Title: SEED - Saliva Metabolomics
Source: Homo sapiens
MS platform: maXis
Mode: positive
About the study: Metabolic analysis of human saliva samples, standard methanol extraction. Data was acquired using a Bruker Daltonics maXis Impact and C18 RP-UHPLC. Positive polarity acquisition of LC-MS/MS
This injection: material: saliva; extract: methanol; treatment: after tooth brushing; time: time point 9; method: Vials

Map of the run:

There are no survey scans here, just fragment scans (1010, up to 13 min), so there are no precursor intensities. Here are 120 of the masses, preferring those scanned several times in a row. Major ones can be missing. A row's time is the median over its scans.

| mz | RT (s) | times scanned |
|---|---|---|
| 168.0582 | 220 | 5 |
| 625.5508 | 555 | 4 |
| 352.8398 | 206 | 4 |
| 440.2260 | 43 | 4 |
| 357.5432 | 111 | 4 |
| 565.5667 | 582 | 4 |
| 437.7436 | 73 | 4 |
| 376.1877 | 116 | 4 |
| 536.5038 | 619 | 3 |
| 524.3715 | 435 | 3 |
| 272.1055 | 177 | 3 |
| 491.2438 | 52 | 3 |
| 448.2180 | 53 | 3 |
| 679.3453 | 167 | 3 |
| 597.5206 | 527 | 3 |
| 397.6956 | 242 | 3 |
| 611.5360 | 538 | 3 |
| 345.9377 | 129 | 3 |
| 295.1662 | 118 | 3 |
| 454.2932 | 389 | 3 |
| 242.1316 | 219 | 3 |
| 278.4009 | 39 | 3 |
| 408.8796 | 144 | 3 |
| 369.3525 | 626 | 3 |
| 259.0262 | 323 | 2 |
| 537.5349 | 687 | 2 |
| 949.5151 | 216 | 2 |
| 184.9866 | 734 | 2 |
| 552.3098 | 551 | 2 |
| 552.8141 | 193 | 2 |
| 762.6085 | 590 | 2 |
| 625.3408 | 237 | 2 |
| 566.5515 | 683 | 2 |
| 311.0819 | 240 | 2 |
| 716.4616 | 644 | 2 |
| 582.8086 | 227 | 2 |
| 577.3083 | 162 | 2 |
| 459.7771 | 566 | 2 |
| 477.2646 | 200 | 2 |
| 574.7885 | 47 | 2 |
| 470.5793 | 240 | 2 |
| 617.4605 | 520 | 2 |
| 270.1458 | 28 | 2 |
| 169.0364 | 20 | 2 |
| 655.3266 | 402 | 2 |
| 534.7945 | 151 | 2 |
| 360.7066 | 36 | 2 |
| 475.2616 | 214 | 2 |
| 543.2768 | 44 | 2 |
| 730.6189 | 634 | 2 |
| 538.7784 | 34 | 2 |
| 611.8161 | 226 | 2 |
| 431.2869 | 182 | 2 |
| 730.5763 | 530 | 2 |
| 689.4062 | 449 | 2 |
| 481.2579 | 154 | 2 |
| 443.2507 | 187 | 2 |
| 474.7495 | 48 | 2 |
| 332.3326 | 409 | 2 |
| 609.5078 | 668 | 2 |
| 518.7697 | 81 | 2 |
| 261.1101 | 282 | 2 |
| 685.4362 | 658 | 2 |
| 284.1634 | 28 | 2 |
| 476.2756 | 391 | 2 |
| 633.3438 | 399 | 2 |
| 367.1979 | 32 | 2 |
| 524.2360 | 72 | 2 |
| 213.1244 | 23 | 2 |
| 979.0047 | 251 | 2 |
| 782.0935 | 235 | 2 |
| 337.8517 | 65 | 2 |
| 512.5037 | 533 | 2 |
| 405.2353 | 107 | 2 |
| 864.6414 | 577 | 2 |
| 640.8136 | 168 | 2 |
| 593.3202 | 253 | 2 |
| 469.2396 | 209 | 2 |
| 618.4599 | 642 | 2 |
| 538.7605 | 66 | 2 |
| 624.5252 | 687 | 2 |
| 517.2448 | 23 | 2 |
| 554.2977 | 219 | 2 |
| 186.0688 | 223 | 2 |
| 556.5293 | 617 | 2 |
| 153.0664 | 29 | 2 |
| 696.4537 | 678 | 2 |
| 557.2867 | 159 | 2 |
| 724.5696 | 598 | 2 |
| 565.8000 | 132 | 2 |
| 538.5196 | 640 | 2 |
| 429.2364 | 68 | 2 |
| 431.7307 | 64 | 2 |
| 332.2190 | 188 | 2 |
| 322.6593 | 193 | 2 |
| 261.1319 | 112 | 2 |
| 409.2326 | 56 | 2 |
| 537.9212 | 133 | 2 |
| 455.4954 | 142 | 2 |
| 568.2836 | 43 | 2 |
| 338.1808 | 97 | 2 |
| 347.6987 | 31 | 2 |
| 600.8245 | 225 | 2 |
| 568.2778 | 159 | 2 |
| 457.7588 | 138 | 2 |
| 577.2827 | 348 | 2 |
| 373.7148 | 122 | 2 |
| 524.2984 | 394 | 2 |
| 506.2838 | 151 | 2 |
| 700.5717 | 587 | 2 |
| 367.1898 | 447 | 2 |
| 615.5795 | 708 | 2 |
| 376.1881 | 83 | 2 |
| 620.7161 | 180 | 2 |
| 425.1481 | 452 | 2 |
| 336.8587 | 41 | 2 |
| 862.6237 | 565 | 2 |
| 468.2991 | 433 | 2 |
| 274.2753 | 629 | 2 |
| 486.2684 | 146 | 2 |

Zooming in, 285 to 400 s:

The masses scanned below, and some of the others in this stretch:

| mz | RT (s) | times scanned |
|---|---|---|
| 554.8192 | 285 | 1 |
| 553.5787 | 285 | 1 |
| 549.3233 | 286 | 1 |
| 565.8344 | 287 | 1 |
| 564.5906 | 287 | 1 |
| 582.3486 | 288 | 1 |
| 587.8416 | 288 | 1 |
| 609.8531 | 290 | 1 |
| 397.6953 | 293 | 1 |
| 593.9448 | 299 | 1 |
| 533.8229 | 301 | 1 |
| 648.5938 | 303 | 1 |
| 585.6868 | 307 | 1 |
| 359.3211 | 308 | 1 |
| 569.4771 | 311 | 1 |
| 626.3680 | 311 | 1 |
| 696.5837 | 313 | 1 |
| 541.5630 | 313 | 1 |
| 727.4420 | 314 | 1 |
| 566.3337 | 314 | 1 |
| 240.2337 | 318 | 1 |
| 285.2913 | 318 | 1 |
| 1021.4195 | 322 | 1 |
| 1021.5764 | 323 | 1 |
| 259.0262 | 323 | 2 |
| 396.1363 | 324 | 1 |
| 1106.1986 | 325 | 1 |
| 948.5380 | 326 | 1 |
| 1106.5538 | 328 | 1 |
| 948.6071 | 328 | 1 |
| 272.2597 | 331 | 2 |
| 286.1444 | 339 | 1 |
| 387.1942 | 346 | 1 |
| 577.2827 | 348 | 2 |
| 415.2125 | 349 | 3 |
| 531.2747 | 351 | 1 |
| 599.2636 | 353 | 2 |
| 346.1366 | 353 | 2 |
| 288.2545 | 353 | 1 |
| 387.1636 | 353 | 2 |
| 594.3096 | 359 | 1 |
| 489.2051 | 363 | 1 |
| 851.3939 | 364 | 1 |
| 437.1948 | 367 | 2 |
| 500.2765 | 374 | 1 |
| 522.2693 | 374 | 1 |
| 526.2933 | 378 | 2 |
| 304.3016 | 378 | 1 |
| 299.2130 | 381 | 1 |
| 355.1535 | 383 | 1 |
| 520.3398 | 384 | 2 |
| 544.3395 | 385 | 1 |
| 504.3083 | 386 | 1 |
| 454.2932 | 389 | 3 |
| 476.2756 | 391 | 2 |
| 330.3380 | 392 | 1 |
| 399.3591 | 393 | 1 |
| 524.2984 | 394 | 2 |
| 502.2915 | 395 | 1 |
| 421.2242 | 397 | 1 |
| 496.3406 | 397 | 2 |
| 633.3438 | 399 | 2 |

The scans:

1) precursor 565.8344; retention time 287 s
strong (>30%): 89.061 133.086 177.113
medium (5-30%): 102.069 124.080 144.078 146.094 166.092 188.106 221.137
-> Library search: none. No formula scored well. By mass alone: 89.061 C4H9O2+.

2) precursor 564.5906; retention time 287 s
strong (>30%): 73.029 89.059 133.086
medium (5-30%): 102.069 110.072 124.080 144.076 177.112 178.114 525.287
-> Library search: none. No formula scored well. By mass alone: 144.076 C5H10N3O2+, 89.059 C4H9O2+, 73.029 C3H5O2+.

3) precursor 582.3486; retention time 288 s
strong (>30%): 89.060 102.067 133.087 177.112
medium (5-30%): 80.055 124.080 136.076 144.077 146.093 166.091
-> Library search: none. No formula scored well. By mass alone: 89.060 C4H9O2+.

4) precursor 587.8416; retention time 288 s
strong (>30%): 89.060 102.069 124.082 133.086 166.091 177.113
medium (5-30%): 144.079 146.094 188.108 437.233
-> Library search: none. No formula scored well. By mass alone: 89.060 C4H9O2+.

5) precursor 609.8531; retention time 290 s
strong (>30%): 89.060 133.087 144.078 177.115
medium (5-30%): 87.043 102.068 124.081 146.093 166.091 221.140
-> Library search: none. No formula scored well. By mass alone: 89.060 C4H9O2+, 87.043 C4H7O2+.

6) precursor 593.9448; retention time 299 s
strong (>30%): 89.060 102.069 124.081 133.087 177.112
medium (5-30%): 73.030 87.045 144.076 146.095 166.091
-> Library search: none. No formula scored well. By mass alone: 89.060 C4H9O2+, 87.045 C4H7O2+.

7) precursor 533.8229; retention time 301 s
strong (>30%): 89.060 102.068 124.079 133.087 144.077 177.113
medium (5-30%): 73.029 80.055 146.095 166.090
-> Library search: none. No formula scored well. By mass alone: 89.060 C4H9O2+, 73.029 C3H5O2+.

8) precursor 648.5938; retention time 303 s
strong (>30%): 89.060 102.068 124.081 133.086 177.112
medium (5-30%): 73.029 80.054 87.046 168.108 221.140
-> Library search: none. No formula scored well. By mass alone: 89.060 C4H9O2+, 87.046 C4H7O2+, 73.029 C3H5O2+.

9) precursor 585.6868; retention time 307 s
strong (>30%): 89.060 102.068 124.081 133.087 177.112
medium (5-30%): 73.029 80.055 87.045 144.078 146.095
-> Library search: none. No formula scored well. By mass alone: 89.060 C4H9O2+, 87.045 C4H7O2+, 73.029 C3H5O2+.

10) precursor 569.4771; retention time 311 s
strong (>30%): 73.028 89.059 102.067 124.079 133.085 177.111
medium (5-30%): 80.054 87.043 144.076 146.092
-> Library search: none. No formula scored well. By mass alone: 144.076 C5H10N3O2+, 89.059 C4H9O2+, 87.043 C4H7O2+, 73.028 C3H5O2+.

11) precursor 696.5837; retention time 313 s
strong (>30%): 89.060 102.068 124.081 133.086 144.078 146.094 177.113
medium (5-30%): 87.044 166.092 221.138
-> Ion formula probably C41H78NO7+.
Fragment ions:
87.044 C4H7O2+

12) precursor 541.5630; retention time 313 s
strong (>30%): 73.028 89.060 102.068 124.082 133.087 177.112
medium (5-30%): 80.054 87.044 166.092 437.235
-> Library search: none. No formula scored well. By mass alone: 89.060 C4H9O2+, 87.044 C4H7O2+, 73.028 C3H5O2+.

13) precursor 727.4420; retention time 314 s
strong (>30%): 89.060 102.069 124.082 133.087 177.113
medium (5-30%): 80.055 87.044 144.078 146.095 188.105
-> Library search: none. No formula scored well. By mass alone: 89.060 C4H9O2+, 87.044 C4H7O2+.

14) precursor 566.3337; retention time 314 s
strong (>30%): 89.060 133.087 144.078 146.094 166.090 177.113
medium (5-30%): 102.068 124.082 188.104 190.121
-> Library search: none. No formula scored well. By mass alone: 89.060 C4H9O2+.

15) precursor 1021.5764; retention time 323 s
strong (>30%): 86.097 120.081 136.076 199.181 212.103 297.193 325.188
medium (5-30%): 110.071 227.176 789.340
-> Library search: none. No formula scored well. By mass alone: 120.081 C8H10N+, 86.097 C5H12N+.

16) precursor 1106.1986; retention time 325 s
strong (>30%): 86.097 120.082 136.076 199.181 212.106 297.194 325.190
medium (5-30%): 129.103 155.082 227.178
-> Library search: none. No formula scored well. By mass alone: 120.082 C8H10N+, 86.097 C5H12N+.

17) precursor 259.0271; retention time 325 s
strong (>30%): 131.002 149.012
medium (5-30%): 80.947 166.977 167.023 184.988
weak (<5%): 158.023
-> Reads as metal adduct ion. Estimated probability 0.82.

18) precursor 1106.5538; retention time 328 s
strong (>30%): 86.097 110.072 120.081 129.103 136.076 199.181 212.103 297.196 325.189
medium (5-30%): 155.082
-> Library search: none. No formula scored well. By mass alone: 86.097 C5H12N+.

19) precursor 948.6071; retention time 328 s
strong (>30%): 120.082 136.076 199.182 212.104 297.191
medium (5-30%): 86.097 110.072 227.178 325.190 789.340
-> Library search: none. No formula scored well. By mass alone: 120.082 C8H10N+, 86.097 C5H12N+.

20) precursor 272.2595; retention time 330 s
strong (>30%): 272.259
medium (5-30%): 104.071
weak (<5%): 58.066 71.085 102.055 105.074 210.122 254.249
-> Composition C16H34NO2+; not identified further. Estimated probability 1.00.
Fragment ions:
102.055 C4H8NO2+
104.071 C4H10NO2+
254.249 C16H32NO+ loss of H2O
272.259 precursor

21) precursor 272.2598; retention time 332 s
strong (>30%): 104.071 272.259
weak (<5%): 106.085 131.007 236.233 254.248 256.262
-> Composition C16H34NO2+; not identified further. This scan alone may not settle the call. Estimated probability 0.90.
Fragment ions:
104.071 C4H10NO2+
254.248 C16H32NO+ loss of H2O
272.259 precursor

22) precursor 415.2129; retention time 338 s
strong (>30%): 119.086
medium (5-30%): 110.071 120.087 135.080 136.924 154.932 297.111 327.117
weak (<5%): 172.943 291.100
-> Ion formula probably C24H31O6+. Estimated probability 0.84.
Ranked candidates for C24H30O6 [M+H]+:
Austinoneol, C=C1C2(C)CC3=C(C)C4(C=CC(=O)OC4(C)C)CCC3(C)C1(C(=O)OC)C(=O)C2O: 14%
other: 86%
Fragment ions:
119.086 C9H11+
135.080 C9H11O+
297.111 C18H17O4+

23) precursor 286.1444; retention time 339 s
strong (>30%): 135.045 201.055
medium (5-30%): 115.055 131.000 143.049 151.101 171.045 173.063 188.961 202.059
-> [M+H]+, C17H19NO3, O=C(C=CC=Cc1ccc2c(c1)OCO2)N1CCCCC1, Piperine [level 2] No standard was run, so an isomer is possible.
Fragment ions:
115.055 C9H7+
135.045 C8H7O2+
143.049 C10H7O+
171.045 C11H7O2+
201.055 C12H9O3+ (piece *C(=O)C=CC=Cc1ccc2c(c1)OCO2)

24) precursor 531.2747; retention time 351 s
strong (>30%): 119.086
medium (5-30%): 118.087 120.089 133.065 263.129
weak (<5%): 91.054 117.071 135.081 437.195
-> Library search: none. No formula scored well. By mass alone: 119.086 C9H11+, 118.087 C5H12NO2+.

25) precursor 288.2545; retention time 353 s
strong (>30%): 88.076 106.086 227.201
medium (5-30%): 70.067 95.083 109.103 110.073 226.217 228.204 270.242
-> Neutral formula C16H33NO3 ([M+H]+); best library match Lauryl diethanolamide, SMILES CCCCCCCCCCCC(=O)N(CCO)CCO. Chain isomers are possible.
Fragment ions:
70.067 C4H8N+
88.076 C4H10NO+
106.086 C4H12NO2+
109.103 C8H13+
227.201 C14H27O2+ loss of C2H7NO
270.242 C16H32NO2+ loss of H2O

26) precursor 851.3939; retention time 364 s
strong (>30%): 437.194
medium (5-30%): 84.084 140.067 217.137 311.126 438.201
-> Ion formula probably C48H60NaO12+. Estimated probability 0.74.

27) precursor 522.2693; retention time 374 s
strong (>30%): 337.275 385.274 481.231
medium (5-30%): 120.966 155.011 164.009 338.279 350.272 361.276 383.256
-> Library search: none. Formula candidates: C25H41NNaO9+, score 0.09.

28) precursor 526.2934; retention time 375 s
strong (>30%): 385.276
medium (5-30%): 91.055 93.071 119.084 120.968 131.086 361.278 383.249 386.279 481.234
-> LPE 22:6, C27H44NO7P, [M+H]+; lysophosphatidylethanolamine by its class-specific fragments.
Fragment ions:
91.055 C7H7+
93.071 C7H9+
120.968 C2H2O4P+
131.086 C10H11+
385.276 C25H37O3+
481.234 C25H38O7P+ loss of C2H7N

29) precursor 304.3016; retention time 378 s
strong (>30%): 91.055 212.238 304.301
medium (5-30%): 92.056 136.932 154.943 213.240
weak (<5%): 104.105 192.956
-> [M]+ of C21H38N: Benzododecinium, CCCCCCCCCCCC[N+](C)(C)Cc1ccccc1, or an isomer much like it. Estimated probability 0.95.
Fragment ions:
91.055 C7H7+
212.238 C14H30N+ loss of C7H8
304.301 precursor

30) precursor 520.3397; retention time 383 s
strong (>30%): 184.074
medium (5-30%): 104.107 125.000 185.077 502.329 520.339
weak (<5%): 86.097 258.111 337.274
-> LPC 18:2, C26H50NO7P, [M+H]+; lysophosphatidylcholine by its class-specific fragments. Double-bond position and branching are not determined.
Fragment ions:
86.097 C5H12N+
104.107 C5H14NO+
125.000 C2H6O4P+
184.074 C5H15NO4P+
502.329 C26H49NO6P+ loss of H2O
520.339 precursor

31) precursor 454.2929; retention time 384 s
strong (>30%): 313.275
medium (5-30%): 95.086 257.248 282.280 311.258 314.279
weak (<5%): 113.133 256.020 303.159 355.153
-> [M+H]+ of LPE 16:0, C21H44NO7P (rule-based lipid annotation).
Fragment ions:
95.086 C7H11+
113.133 C8H17+
257.248 C16H33O2+
282.280 C18H36NO+
311.258 C19H35O3+
313.275 C19H37O3+

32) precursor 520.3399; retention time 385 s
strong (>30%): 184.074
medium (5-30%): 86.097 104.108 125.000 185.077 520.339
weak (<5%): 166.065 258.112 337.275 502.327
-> [M+H]+ of LPC 18:2, C26H50NO7P (rule-based lipid annotation).
Fragment ions:
86.097 C5H12N+
104.108 C5H14NO+
125.000 C2H6O4P+
184.074 C5H15NO4P+
520.339 precursor

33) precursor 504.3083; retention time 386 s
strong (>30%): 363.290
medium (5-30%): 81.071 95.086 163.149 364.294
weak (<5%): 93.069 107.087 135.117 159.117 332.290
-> Fragments are those of a lysophosphatidylethanolamine. Mass fits LPE 20:3, C25H46NO7P, as [M+H]+.
Fragment ions:
81.071 C6H9+
95.086 C7H11+
107.087 C8H11+
163.149 C12H19+
363.290 C23H39O3+

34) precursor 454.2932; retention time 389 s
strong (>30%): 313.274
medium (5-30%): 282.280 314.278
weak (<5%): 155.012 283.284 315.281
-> lysophosphatidylethanolamine; LPE 16:0; C21H44NO7P; [M+H]+.
Fragment ions:
282.280 C18H36NO+
313.274 C19H37O3+

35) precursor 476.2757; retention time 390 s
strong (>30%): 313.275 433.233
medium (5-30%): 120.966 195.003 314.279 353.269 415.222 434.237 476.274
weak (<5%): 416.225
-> Comes out with scan 31, and the two masses fit one molecule, C21H44NO7P, as [M+H]+ there and [M+Na]+ here. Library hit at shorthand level: LPE 16:0 | C21H44NO7P | [M+Na]+.
Fragment ions:
195.003 C3H9NaO6P+
313.275 C19H37O3+
353.269 C19H38NaO4+
415.222 C19H37NaO6P+ loss of C2H7NO
433.233 C19H39NaO7P+ loss of C2H5N
476.274 precursor

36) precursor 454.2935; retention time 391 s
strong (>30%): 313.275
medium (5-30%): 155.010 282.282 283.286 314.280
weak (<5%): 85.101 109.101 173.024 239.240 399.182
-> Lipid: LPE 16:0 (C21H44NO7P, [M+H]+).
Fragment ions:
155.010 C3H8O5P+
282.282 C18H36NO+
313.275 C19H37O3+

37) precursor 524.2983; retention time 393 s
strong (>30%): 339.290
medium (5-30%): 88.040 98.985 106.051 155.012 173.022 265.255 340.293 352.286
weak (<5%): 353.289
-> Tentative: LPS 18:1 (C24H46NO9P, [M+H]+).
Fragment ions:
88.040 C3H6NO2+
98.985 H4O4P+
106.051 C3H8NO3+
155.012 C3H8O5P+
173.022 C3H10O6P+
265.255 C18H33O+
339.290 C21H39O3+
352.286 C21H38NO3+

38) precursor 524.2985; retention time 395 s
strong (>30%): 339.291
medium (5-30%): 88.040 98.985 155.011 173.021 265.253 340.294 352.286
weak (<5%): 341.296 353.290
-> [M+H]+ of C24H46NO9P. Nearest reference: LPS 18:1; the fit is partial.
Fragment ions:
88.040 C3H6NO2+
98.985 H4O4P+
155.011 C3H8O5P+
173.021 C3H10O6P+
265.253 C18H33O+
339.291 C21H39O3+
352.286 C21H38NO3+

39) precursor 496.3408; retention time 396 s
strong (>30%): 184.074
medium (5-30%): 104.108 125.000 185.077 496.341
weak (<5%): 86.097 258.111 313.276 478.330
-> [M+H]+ of LPC 16:0, C24H50NO7P (rule-based lipid annotation).
Fragment ions:
86.097 C5H12N+
104.108 C5H14NO+
125.000 C2H6O4P+
184.074 C5H15NO4P+
313.276 C19H37O3+
478.330 C24H49NO6P+ loss of H2O
496.341 precursor

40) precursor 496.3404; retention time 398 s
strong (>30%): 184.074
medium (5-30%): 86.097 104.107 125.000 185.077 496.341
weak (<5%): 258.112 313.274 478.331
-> lysophosphatidylcholine; LPC 16:0; C24H50NO7P; [M+H]+. The spectrum gives chain length, not branching or attachment site.
Fragment ions:
86.097 C5H12N+
104.107 C5H14NO+
125.000 C2H6O4P+
184.074 C5H15NO4P+
313.274 C19H37O3+
478.331 C24H49NO6P+ loss of H2O
496.341 precursor

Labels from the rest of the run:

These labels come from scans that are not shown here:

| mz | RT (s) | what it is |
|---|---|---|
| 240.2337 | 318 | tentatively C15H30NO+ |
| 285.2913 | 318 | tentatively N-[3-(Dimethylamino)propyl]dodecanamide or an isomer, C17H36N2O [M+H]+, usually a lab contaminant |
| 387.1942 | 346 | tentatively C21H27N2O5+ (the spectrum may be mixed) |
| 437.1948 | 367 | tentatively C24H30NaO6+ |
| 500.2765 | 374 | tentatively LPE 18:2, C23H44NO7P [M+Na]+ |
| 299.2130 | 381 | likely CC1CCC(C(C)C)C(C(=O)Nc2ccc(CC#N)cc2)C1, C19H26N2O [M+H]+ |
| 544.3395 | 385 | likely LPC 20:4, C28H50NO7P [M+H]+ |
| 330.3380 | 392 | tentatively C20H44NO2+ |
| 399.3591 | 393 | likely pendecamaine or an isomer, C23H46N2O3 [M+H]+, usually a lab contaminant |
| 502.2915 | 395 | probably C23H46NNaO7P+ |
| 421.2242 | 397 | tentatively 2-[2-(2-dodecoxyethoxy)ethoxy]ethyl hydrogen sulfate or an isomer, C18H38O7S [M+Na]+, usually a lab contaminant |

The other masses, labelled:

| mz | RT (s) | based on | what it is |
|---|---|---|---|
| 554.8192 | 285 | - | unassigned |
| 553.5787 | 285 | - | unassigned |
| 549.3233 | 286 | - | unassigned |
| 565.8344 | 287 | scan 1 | unassigned |
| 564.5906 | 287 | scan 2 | unassigned |
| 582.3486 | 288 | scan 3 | unassigned |
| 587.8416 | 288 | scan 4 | unassigned |
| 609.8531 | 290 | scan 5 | unassigned |
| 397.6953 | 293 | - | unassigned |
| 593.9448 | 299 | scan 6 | unassigned |
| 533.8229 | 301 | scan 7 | unassigned |
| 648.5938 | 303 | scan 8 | unassigned |
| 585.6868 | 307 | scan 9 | unassigned |
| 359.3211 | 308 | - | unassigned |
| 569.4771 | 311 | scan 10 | unassigned |
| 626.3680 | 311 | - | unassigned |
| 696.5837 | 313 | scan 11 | tentatively C41H78NO7+ |
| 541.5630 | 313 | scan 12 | unassigned |
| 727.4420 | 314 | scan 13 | unassigned |
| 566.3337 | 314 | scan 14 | unassigned |
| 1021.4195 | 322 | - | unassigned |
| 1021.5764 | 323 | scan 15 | unassigned |
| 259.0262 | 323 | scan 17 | probably a metal adduct ion |
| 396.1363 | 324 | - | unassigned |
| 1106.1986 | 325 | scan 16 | unassigned |
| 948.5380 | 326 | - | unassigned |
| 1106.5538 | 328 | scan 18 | unassigned |
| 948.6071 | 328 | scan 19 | unassigned |
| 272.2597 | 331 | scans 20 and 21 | C16H34NO2+ |
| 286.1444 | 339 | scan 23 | putatively Piperine, C17H19NO3 [M+H]+ |
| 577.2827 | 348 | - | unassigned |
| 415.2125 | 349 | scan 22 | tentatively C24H31O6+ |
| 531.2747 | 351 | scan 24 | unassigned |
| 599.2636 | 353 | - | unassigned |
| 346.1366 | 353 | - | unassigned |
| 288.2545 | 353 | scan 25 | putatively Lauryl diethanolamide or an isomer, C16H33NO3 [M+H]+, usually a lab contaminant |
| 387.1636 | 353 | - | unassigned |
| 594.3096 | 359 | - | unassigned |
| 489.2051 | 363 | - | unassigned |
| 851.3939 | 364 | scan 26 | tentatively C48H60NaO12+ |
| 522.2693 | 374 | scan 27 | unassigned |
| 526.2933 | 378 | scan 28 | LPE 22:6, C27H44NO7P [M+H]+ |
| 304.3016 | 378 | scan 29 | Benzododecinium or an isomer, C21H38N [M]+, usually a lab contaminant |
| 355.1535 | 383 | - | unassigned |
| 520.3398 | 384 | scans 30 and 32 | LPC 18:2, C26H50NO7P [M+H]+ |
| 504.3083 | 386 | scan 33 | LPE 20:3, C25H46NO7P [M+H]+ |
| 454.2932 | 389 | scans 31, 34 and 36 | LPE 16:0, C21H44NO7P [M+H]+ |
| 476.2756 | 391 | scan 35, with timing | probably [M+Na]+ of the molecule that gives 454.2932 (LPE 16:0) |
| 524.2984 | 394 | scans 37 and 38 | tentatively LPS 18:1 or an isomer, C24H46NO9P [M+H]+ |
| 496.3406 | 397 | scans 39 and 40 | LPC 16:0, C24H50NO7P [M+H]+ |
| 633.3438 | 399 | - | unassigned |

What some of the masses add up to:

- At 389 s, 2 masses probably come from one molecule, LPE 16:0 (C21H44NO7P): 454.2932 [M+H]+ and 476.2756 [M+Na]+.